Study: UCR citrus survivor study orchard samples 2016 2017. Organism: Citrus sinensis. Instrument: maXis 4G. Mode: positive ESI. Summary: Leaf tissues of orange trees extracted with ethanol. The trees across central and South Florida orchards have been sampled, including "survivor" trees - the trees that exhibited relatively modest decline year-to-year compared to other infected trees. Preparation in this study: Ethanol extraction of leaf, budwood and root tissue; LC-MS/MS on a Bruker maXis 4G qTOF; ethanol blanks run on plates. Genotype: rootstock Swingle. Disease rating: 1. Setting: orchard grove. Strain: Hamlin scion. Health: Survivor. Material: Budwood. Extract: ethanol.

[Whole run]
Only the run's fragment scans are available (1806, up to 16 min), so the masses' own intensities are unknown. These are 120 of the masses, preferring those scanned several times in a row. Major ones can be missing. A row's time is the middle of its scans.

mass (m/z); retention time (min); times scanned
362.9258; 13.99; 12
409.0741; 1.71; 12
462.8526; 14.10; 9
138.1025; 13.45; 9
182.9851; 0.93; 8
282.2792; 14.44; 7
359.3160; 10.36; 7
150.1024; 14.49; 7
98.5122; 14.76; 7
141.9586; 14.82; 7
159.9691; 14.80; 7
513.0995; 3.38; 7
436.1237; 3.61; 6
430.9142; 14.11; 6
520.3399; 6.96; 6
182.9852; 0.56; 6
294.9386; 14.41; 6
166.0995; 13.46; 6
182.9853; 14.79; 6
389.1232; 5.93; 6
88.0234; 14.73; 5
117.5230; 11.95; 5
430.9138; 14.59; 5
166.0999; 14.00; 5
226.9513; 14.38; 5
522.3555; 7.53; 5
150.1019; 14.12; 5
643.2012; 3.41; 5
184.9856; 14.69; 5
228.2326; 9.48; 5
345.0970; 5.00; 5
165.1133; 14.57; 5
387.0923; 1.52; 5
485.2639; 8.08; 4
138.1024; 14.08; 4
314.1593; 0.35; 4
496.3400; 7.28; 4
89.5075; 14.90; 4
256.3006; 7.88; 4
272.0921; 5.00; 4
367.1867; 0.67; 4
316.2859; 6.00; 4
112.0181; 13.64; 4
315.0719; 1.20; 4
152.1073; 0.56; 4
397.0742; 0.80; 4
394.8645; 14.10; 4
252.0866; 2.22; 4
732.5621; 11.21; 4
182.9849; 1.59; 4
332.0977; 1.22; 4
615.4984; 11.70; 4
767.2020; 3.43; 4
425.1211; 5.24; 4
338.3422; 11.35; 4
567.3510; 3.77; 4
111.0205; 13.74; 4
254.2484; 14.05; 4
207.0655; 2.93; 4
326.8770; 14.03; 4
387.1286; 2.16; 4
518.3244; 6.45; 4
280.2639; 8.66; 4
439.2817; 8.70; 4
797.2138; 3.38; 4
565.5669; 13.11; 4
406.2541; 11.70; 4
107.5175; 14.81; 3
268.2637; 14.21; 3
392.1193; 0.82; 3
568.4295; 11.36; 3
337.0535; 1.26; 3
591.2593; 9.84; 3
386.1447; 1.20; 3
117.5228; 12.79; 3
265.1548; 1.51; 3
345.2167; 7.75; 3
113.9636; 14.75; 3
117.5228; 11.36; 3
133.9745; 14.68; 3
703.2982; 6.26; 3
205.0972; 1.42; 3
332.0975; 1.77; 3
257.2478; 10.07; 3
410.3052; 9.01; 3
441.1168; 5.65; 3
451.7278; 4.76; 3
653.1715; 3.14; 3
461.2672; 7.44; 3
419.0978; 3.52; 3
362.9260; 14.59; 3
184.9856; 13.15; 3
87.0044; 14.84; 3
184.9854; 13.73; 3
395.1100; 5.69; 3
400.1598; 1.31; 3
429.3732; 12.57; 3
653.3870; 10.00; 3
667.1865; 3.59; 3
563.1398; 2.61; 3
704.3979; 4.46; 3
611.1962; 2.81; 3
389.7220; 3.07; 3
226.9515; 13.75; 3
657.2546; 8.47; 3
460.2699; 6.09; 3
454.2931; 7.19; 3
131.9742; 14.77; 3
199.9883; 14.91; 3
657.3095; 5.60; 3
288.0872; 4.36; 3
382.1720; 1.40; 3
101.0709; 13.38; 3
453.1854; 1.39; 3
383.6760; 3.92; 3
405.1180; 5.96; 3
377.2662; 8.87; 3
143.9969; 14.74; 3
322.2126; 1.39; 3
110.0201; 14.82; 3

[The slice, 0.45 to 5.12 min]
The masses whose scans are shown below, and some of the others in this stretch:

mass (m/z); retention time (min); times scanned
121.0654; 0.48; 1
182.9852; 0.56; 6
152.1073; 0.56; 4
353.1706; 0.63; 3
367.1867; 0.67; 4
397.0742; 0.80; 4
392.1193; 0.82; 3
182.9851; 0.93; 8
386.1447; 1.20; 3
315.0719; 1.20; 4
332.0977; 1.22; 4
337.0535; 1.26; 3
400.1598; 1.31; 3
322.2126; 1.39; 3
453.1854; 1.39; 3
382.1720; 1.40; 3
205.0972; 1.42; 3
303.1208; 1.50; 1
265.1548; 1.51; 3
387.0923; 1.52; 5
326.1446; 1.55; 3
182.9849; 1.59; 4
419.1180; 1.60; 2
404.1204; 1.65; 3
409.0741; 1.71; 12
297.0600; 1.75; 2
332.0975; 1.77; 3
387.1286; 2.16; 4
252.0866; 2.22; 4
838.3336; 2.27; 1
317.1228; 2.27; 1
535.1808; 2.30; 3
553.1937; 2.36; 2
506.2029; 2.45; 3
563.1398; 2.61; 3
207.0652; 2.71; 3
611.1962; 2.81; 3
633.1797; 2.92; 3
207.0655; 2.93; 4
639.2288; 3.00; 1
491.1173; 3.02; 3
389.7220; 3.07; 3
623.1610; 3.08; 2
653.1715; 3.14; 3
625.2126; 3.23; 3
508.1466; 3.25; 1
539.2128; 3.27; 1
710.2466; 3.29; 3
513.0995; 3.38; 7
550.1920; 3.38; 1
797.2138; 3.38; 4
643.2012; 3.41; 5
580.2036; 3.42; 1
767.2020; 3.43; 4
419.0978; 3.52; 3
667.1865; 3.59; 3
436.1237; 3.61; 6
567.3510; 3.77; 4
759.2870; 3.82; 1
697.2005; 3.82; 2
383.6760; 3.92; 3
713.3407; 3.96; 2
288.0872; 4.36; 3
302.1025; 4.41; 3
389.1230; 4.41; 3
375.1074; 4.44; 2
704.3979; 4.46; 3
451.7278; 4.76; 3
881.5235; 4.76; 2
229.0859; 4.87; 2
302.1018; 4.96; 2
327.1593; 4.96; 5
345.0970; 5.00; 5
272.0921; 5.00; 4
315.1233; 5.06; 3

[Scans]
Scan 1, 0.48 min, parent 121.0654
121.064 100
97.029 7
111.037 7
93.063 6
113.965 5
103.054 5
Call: The ion is C8H9O+. A better scan would help confirm this.

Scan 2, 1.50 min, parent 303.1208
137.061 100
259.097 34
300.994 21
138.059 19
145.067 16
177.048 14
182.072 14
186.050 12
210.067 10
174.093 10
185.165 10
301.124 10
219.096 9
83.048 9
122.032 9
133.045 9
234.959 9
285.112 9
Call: C17H19O5+; most likely C17H18O5 as [M+H]+. No structure assigned. A better scan would help confirm this. (p = 0.76).
Fragment ions: m/z 285.112 C17H17O4+ | m/z 259.097 C15H15O4+ | m/z 137.061 C8H9O2+ | m/z 83.048 C5H7O+

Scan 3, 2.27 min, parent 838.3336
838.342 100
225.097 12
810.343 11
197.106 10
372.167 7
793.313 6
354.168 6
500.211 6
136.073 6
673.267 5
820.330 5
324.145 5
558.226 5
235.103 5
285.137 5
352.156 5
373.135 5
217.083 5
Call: Losses from the precursor: CO to 810.343, CH3NO to 793.313.

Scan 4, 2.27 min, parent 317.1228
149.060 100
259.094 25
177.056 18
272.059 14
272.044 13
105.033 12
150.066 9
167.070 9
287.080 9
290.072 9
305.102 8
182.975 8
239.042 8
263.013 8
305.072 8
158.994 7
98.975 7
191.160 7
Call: Tentative composition C14H21O8+. This spectrum alone may not be enough to confirm it. (p = 0.61).
Fragment ions: m/z 167.070 C9H11O3+ | m/z 149.060 C9H9O2+ | m/z 105.033 C7H5O+

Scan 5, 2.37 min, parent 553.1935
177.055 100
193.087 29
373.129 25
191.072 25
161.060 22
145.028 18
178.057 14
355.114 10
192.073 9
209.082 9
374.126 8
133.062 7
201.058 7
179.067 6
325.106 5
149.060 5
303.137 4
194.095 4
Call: C26H33O13+; most likely C26H32O13 as [M+H]+. No structure assigned. (p = 0.88).
Fragment ions: m/z 373.129 C20H21O7+ | m/z 355.114 C20H19O6+ | m/z 325.106 C19H17O5+ | m/z 303.137 C21H19O2+ | m/z 209.082 C11H13O4+ | m/z 193.087 C11H13O3+ | m/z 191.072 C11H11O3+ | m/z 177.055 C10H9O3+ | m/z 161.060 C10H9O2+ | m/z 149.060 C9H9O2+ | m/z 145.028 C9H5O2+

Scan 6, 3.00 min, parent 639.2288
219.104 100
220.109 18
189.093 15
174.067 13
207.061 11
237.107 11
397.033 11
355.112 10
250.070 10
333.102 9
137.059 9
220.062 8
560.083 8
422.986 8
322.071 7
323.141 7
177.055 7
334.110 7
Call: Tentative composition C30H39O15+. A better scan would help confirm this. Some main peaks are unassigned, so the spectrum may be mixed.

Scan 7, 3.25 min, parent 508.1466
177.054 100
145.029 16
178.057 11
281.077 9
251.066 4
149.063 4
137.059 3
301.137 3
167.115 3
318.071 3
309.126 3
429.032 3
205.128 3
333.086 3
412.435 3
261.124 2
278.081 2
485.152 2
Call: Tentative composition C23H26NO12+. (p = 0.58).
Fragment ions: m/z 177.054 C10H9O3+ | m/z 145.029 C9H5O2+

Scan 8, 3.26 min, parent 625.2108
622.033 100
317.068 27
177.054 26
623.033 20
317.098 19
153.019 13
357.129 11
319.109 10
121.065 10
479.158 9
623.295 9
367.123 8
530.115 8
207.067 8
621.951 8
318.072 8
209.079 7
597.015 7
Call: Tentative composition C29H37O15+. Some main peaks are unassigned, so the spectrum may be mixed.

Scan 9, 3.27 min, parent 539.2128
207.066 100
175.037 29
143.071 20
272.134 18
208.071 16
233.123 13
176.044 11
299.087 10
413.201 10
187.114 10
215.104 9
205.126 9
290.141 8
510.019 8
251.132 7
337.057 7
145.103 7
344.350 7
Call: Tentative composition C26H35O12+. A better scan would help confirm this. (p = 0.82).
Fragment ions: m/z 337.057 C15H13O9+ | m/z 207.066 C11H11O4+ | m/z 175.037 C10H7O3+ | m/z 143.071 C7H11O3+

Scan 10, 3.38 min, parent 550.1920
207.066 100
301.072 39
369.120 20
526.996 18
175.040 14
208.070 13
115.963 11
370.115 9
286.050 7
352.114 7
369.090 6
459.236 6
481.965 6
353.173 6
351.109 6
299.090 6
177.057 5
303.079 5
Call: The ion is C26H32NO12+. (p = 0.99).
Fragment ions: m/z 370.115 C16H20NO9+ | m/z 353.173 C22H25O4+ | m/z 351.109 C17H19O8+ | m/z 299.090 C17H15O5+ | m/z 207.066 C11H11O4+ | m/z 175.040 C10H7O3+

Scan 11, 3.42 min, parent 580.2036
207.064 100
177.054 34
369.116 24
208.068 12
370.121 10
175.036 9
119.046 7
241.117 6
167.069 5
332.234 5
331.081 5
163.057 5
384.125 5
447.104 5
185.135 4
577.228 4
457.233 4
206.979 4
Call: C27H34NO13+; most likely C27H30O13 as [M+NH4]+. No structure assigned. (p = 0.80).
Fragment ions: m/z 447.104 C25H19O8+ | m/z 369.116 C17H21O9+ | m/z 331.081 C17H15O7+ | m/z 207.064 C11H11O4+ | m/z 177.054 C10H9O3+ | m/z 167.069 C9H11O3+

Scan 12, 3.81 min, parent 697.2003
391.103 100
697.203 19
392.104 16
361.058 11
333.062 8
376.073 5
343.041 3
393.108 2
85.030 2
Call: C31H37O18+; most likely C31H36O18 as [M+H]+. No structure assigned. (p = 0.96).
Ranked candidates for C31H36O18 [M+H]+: COc1cc(-c2oc3c(OC)c(O)c(OC)c(OC)c3c(=O)c2OC2OC(COC(=O)CC(C)(O)CC(=O)O)C(O)C(O)C2O)ccc1O, p=0.26 | not listed, p=0.74
Fragment ions: m/z 697.203 precursor | m/z 391.103 C19H19O9+ | m/z 361.058 C10H17O14+ | m/z 333.062 C16H13O8+

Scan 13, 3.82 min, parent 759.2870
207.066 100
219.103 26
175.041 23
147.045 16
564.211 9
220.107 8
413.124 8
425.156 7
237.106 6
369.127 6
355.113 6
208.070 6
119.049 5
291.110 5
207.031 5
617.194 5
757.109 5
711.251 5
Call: C38H47O16+; most likely C38H46O16 as [M+H]+. No structure assigned. (p = 0.90). Likely class: Lignan glycosides. A better scan would help confirm this.
Ranked candidates for C38H46O16 [M+H]+: COc1cc(CC2COC(c3cc(OC)c(O)c(OC)c3)C2COC2OC(COC(=O)C=Cc3cc(OC)c(O)c(OC)c3)C(O)C(O)C2O)ccc1O (in silico), p=0.11 | not listed, p=0.89
Fragment ions: m/z 425.156 C24H25O7+ | m/z 413.124 C22H21O8+ | m/z 369.127 C28H17O+ | m/z 355.113 C27H15O+ | m/z 219.103 C13H15O3+ | m/z 207.066 C11H11O4+ | m/z 147.045 C9H7O2+ | m/z 119.049 C8H7O+

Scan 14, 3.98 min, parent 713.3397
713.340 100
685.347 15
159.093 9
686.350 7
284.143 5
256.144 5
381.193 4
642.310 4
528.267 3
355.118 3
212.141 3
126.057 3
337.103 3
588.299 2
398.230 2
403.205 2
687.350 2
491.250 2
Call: C37H45N8O7+; most likely C37H44N8O7 as [M+H]+. No structure assigned. (p = 0.94). Likely class: Carboxylic acids and derivatives.
Ranked candidates for C37H44N8O7 [M+H]+: CC1NC(=O)CNC(=O)CNC(=O)C(Cc2ccccc2)NC(=O)C(Cc2c[nH]c3ccccc23)NC(=O)C2CCCN2C(=O)C2CCCN2C1=O (in silico), p=0.21 | not listed, p=0.79
Fragment ions: m/z 713.340 precursor | m/z 685.347 C36H45N8O6+ | m/z 256.144 C15H18N3O+

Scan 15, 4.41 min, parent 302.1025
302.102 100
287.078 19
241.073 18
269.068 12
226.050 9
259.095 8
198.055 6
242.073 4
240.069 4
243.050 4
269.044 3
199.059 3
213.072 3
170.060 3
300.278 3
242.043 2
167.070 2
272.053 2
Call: C16H16NO5+; most likely C16H15NO5 as [M+H]+. No structure assigned. (p = 1.00). Likely class: Quinolines and derivatives.
Fragment ions: m/z 302.102 precursor | m/z 272.053 C14H10NO5+ | m/z 259.095 C15H15O4+ | m/z 242.043 C13H8NO4+ | m/z 226.050 C13H8NO3+ | m/z 199.059 C9H11O5+ | m/z 198.055 C12H8NO2+ | m/z 170.060 C11H8NO+ | m/z 167.070 C9H11O3+

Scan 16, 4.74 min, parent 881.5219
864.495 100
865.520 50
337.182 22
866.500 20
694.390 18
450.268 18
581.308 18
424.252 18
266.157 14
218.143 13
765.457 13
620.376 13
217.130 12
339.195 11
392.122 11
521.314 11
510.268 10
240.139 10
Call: Losses from the precursor: NH3 to 864.495.

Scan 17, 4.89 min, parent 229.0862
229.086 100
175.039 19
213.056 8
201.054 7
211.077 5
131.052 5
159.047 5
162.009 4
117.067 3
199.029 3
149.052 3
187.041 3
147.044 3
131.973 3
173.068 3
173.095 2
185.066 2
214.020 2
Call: The ion is C14H13O3+. (p = 1.00). Likely class: Coumarins and derivatives.
Ranked candidates: Marmesin, CC(C)(O)C1Cc2cc3ccc(=O)oc3cc2O1 as [M+H-H2O]+, p=0.10 | 2-prop-1-en-2-yl-2,3-dihydrofuro[2,3-g]chromen-6-one, C=C(C)C1Cc2cc3oc(=O)ccc3cc2O1 as [M+H]+, p=0.07 | not listed, p=0.83
Fragment ions: m/z 229.086 precursor | m/z 213.056 C13H9O3+ | m/z 211.077 C14H11O2+ | m/z 201.054 C12H9O3+ | m/z 175.039 C10H7O3+ | m/z 173.095 C12H13O+ | m/z 147.044 C9H7O2+

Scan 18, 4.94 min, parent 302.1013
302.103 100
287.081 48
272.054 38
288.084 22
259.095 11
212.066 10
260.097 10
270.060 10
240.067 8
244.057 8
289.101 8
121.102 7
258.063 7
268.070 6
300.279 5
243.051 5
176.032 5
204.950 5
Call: The ion is C16H16NO5+. A better scan would help confirm this.

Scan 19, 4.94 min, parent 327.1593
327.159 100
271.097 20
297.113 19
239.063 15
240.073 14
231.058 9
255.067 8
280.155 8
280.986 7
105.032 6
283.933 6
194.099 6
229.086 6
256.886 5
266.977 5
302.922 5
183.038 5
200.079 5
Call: C20H23O4+; most likely C20H22O4 as [M+H]+. No structure assigned.

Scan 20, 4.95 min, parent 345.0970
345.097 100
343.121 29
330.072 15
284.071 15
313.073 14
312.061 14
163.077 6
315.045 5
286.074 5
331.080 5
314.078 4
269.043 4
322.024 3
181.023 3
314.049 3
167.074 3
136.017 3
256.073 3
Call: The ion is C18H17O7+. A better scan would help confirm this.

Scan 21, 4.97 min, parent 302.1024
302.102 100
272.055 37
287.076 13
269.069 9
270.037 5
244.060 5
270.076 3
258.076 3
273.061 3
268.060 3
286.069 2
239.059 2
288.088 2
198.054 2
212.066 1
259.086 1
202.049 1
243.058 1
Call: C16H16NO5+; most likely C16H15NO5 as [M+H]+. No structure assigned. (p = 0.97). Likely class: Quinolines and derivatives.
Fragment ions: m/z 302.102 precursor | m/z 288.088 C15H14NO5+ | m/z 286.069 C15H12NO5+ | m/z 272.055 C14H10NO5+ | m/z 270.076 C15H12NO4+ | m/z 268.060 C15H10NO4+ | m/z 258.076 C14H12NO4+ | m/z 244.060 C13H10NO4+ | m/z 198.054 C12H8NO2+

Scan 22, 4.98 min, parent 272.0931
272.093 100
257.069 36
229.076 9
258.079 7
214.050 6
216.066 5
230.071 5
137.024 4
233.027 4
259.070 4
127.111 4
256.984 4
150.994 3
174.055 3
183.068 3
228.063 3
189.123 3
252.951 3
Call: C15H14NO4+; most likely C15H13NO4 as [M+H]+. No structure assigned. A better scan would help confirm this. (p = 0.71).
Ranked candidates for C15H13NO4 [M+H]+: 1-(4,7-dimethoxyfuro[2,3-b]quinolin-2-yl)ethanone, COc1ccc2c(OC)c3cc(C(C)=O)oc3nc2c1, p=0.12 | not listed, p=0.88
Fragment ions: m/z 272.093 precursor | m/z 228.063 C13H10NO3+ | m/z 216.066 C12H10NO3+ | m/z 214.050 C12H8NO3+ | m/z 174.055 C10H8NO2+ | m/z 137.024 C7H5O3+

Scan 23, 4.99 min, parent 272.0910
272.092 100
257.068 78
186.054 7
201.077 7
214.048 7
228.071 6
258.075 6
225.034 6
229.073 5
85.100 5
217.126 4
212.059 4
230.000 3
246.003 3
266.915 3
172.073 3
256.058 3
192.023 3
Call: C15H14NO4+; most likely C15H13NO4 as [M+H]+. No structure assigned. (p = 0.93).
Ranked candidates for C15H13NO4 [M+H]+: 6,8-dimethoxy-3-methyl-9H-carbazole-1,4-dione, COc1cc(OC)c2[nH]c3c(c2c1)C(=O)C(C)=CC3=O, p=0.10 | 5,7-dimethoxy-3-methyl-9H-carbazole-1,4-dione, COc1cc(OC)c2c3c([nH]c2c1)C(=O)C=C(C)C3=O, p=0.07 | 3,6-dimethoxy-2-methyl-9H-carbazole-1,4-dione, COC1=C(C)C(=O)c2[nH]c3ccc(OC)cc3c2C1=O, p=0.04 | 8-hydroxy-3,7-dimethoxy-4-methylindeno[1,2-b]pyridin-5-one, COc1cc2c(cc1O)-c1ncc(OC)c(C)c1C2=O, p=0.03 | not listed, p=0.76
Fragment ions: m/z 272.092 precursor | m/z 258.075 C14H12NO4+ | m/z 256.058 C14H10NO4+ | m/z 214.048 C12H8NO3+ | m/z 186.054 C11H8NO2+

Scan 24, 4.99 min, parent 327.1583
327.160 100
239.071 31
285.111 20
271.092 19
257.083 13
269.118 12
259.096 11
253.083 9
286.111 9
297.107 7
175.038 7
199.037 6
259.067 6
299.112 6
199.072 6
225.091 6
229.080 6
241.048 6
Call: C20H23O4+; most likely C20H22O4 as [M+H]+. No structure assigned.

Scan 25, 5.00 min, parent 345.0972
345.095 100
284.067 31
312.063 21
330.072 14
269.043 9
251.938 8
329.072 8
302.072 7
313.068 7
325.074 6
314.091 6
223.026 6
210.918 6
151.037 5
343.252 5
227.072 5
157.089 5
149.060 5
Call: C18H17O7+; most likely C18H16O7 as [M+H]+. No structure assigned.

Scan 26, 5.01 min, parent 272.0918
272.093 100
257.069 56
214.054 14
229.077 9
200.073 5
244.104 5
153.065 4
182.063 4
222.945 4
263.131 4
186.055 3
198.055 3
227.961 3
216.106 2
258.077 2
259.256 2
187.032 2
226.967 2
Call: C15H14NO4+; most likely C15H13NO4 as [M+H]+. No structure assigned. A better scan would help confirm this. (p = 0.75).
Fragment ions: m/z 272.093 precursor | m/z 258.077 C14H12NO4+ | m/z 198.055 C12H8NO2+ | m/z 186.055 C11H8NO2+

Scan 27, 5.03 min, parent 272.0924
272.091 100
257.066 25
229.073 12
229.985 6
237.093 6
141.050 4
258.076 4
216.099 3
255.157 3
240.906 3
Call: Tentative composition C15H14NO4+. (p = 0.52).
Fragment ions: m/z 272.091 precursor | m/z 258.076 C14H12NO4+

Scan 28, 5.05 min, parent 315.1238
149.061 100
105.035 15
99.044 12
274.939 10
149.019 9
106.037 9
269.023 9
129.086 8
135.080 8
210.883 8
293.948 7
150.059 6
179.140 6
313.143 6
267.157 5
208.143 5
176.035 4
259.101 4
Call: The ion is C18H19O5+. A better scan would help confirm this. Some main peaks are unassigned, so the spectrum may be mixed.

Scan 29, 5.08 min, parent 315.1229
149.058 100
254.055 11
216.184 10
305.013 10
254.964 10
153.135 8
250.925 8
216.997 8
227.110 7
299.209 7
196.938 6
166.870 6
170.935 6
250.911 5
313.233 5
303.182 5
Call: The ion is C18H19O5+. A better scan would help confirm this. Some main peaks are unassigned, so the spectrum may be mixed.

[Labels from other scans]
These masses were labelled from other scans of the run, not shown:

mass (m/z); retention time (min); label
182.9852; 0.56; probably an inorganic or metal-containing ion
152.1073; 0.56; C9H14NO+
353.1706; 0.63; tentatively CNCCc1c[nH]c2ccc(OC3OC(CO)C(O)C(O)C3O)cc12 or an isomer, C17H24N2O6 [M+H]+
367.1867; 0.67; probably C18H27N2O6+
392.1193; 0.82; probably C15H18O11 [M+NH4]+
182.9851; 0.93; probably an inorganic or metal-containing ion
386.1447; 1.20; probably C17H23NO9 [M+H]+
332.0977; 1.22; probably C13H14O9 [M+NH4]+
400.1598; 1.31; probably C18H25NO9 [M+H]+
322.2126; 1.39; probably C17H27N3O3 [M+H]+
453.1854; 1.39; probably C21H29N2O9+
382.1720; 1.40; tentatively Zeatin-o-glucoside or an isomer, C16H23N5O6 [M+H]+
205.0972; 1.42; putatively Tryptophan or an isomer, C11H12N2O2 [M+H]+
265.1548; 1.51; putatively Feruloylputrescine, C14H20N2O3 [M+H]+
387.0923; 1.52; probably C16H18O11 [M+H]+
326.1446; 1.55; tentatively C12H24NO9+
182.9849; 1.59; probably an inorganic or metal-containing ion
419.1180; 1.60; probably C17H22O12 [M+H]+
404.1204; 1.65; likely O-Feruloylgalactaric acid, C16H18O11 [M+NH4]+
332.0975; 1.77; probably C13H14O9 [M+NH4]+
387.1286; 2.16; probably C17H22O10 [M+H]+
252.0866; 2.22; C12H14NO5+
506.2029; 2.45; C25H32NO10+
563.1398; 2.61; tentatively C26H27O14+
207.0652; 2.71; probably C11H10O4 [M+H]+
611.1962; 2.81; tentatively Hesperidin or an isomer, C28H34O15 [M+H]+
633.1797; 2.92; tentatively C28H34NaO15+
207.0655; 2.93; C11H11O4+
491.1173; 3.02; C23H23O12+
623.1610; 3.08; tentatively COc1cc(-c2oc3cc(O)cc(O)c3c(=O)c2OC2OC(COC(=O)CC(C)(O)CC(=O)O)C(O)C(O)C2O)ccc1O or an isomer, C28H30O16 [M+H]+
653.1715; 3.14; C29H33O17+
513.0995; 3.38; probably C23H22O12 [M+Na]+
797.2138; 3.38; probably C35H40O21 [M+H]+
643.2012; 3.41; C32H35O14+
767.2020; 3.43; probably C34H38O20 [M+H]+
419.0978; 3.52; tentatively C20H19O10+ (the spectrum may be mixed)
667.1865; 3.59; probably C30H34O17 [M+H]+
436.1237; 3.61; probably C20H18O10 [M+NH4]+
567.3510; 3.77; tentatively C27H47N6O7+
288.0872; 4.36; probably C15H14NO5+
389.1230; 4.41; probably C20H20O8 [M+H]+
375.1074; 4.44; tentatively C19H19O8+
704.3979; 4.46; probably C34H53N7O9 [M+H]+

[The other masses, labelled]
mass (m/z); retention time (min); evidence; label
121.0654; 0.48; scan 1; probably C8H9O+
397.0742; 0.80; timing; probably [M+Na]+ of the molecule that gives 392.1193 (C15H18O11)
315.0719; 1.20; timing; probably [M+H]+ of the molecule that gives 332.0977 (C13H14O9)
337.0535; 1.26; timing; probably [M+Na]+ of the molecule that gives 332.0977 (C13H14O9)
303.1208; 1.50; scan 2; probably C17H18O5 [M+H]+
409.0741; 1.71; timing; probably [M+Na]+ of the molecule that gives 404.1204 (likely O-Feruloylgalactaric acid)
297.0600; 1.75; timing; probably [M+H-H2O]+ of the molecule that gives 332.0975 (C13H14O9)
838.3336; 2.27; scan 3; unknown
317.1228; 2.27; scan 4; tentatively C14H21O8+
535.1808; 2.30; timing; probably [M+H-H2O]+ of the molecule that gives 553.1937 (C26H32O13)
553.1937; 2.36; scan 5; probably C26H32O13 [M+H]+
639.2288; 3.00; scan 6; tentatively C30H39O15+ (the spectrum may be mixed)
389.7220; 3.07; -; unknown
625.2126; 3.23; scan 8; tentatively C29H37O15+ (the spectrum may be mixed)
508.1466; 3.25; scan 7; tentatively C23H26NO12+
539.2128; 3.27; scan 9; tentatively C26H35O12+
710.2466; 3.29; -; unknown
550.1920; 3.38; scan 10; C26H32NO12+
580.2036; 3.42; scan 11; probably C27H30O13 [M+NH4]+
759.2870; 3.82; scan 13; probably C38H46O16 [M+H]+
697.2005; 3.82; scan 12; probably C31H36O18 [M+H]+
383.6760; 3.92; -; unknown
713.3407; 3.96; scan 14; probably C37H44N8O7 [M+H]+
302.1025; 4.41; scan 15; probably C16H15NO5 [M+H]+
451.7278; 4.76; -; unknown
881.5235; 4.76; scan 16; unknown
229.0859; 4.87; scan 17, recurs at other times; C14H13O3+ (perhaps background, or a peak's tail)
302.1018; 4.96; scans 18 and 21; probably C16H15NO5 [M+H]+
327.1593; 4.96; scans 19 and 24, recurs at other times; probably C20H22O4 [M+H]+ (perhaps background, or a peak's tail)
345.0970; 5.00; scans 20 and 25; probably C18H16O7 [M+H]+
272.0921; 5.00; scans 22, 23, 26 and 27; probably C15H13NO4 [M+H]+
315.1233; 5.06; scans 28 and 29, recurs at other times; probably C18H19O5+ (the spectrum may be mixed) (perhaps background, or a peak's tail)

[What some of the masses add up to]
- At 0.82 min, 2 masses probably come from one molecule, C15H18O11: 392.1193 [M+NH4]+ and 397.0742 [M+Na]+.
- At 1.22 min, 3 masses probably come from one molecule, C13H14O9: 332.0977 [M+NH4]+, 315.0719 [M+H]+ and 337.0535 [M+Na]+.
- At 1.65 min, 2 masses probably come from one molecule, likely O-Feruloylgalactaric acid (C16H18O11): 404.1204 [M+NH4]+ and 409.0741 [M+Na]+.
- At 1.77 min, 2 masses probably come from one molecule, C13H14O9: 332.0975 [M+NH4]+ and 297.0600 [M+H-H2O]+.
- At 2.36 min, 2 masses probably come from one molecule, C26H32O13: 553.1937 [M+H]+ and 535.1808 [M+H-H2O]+.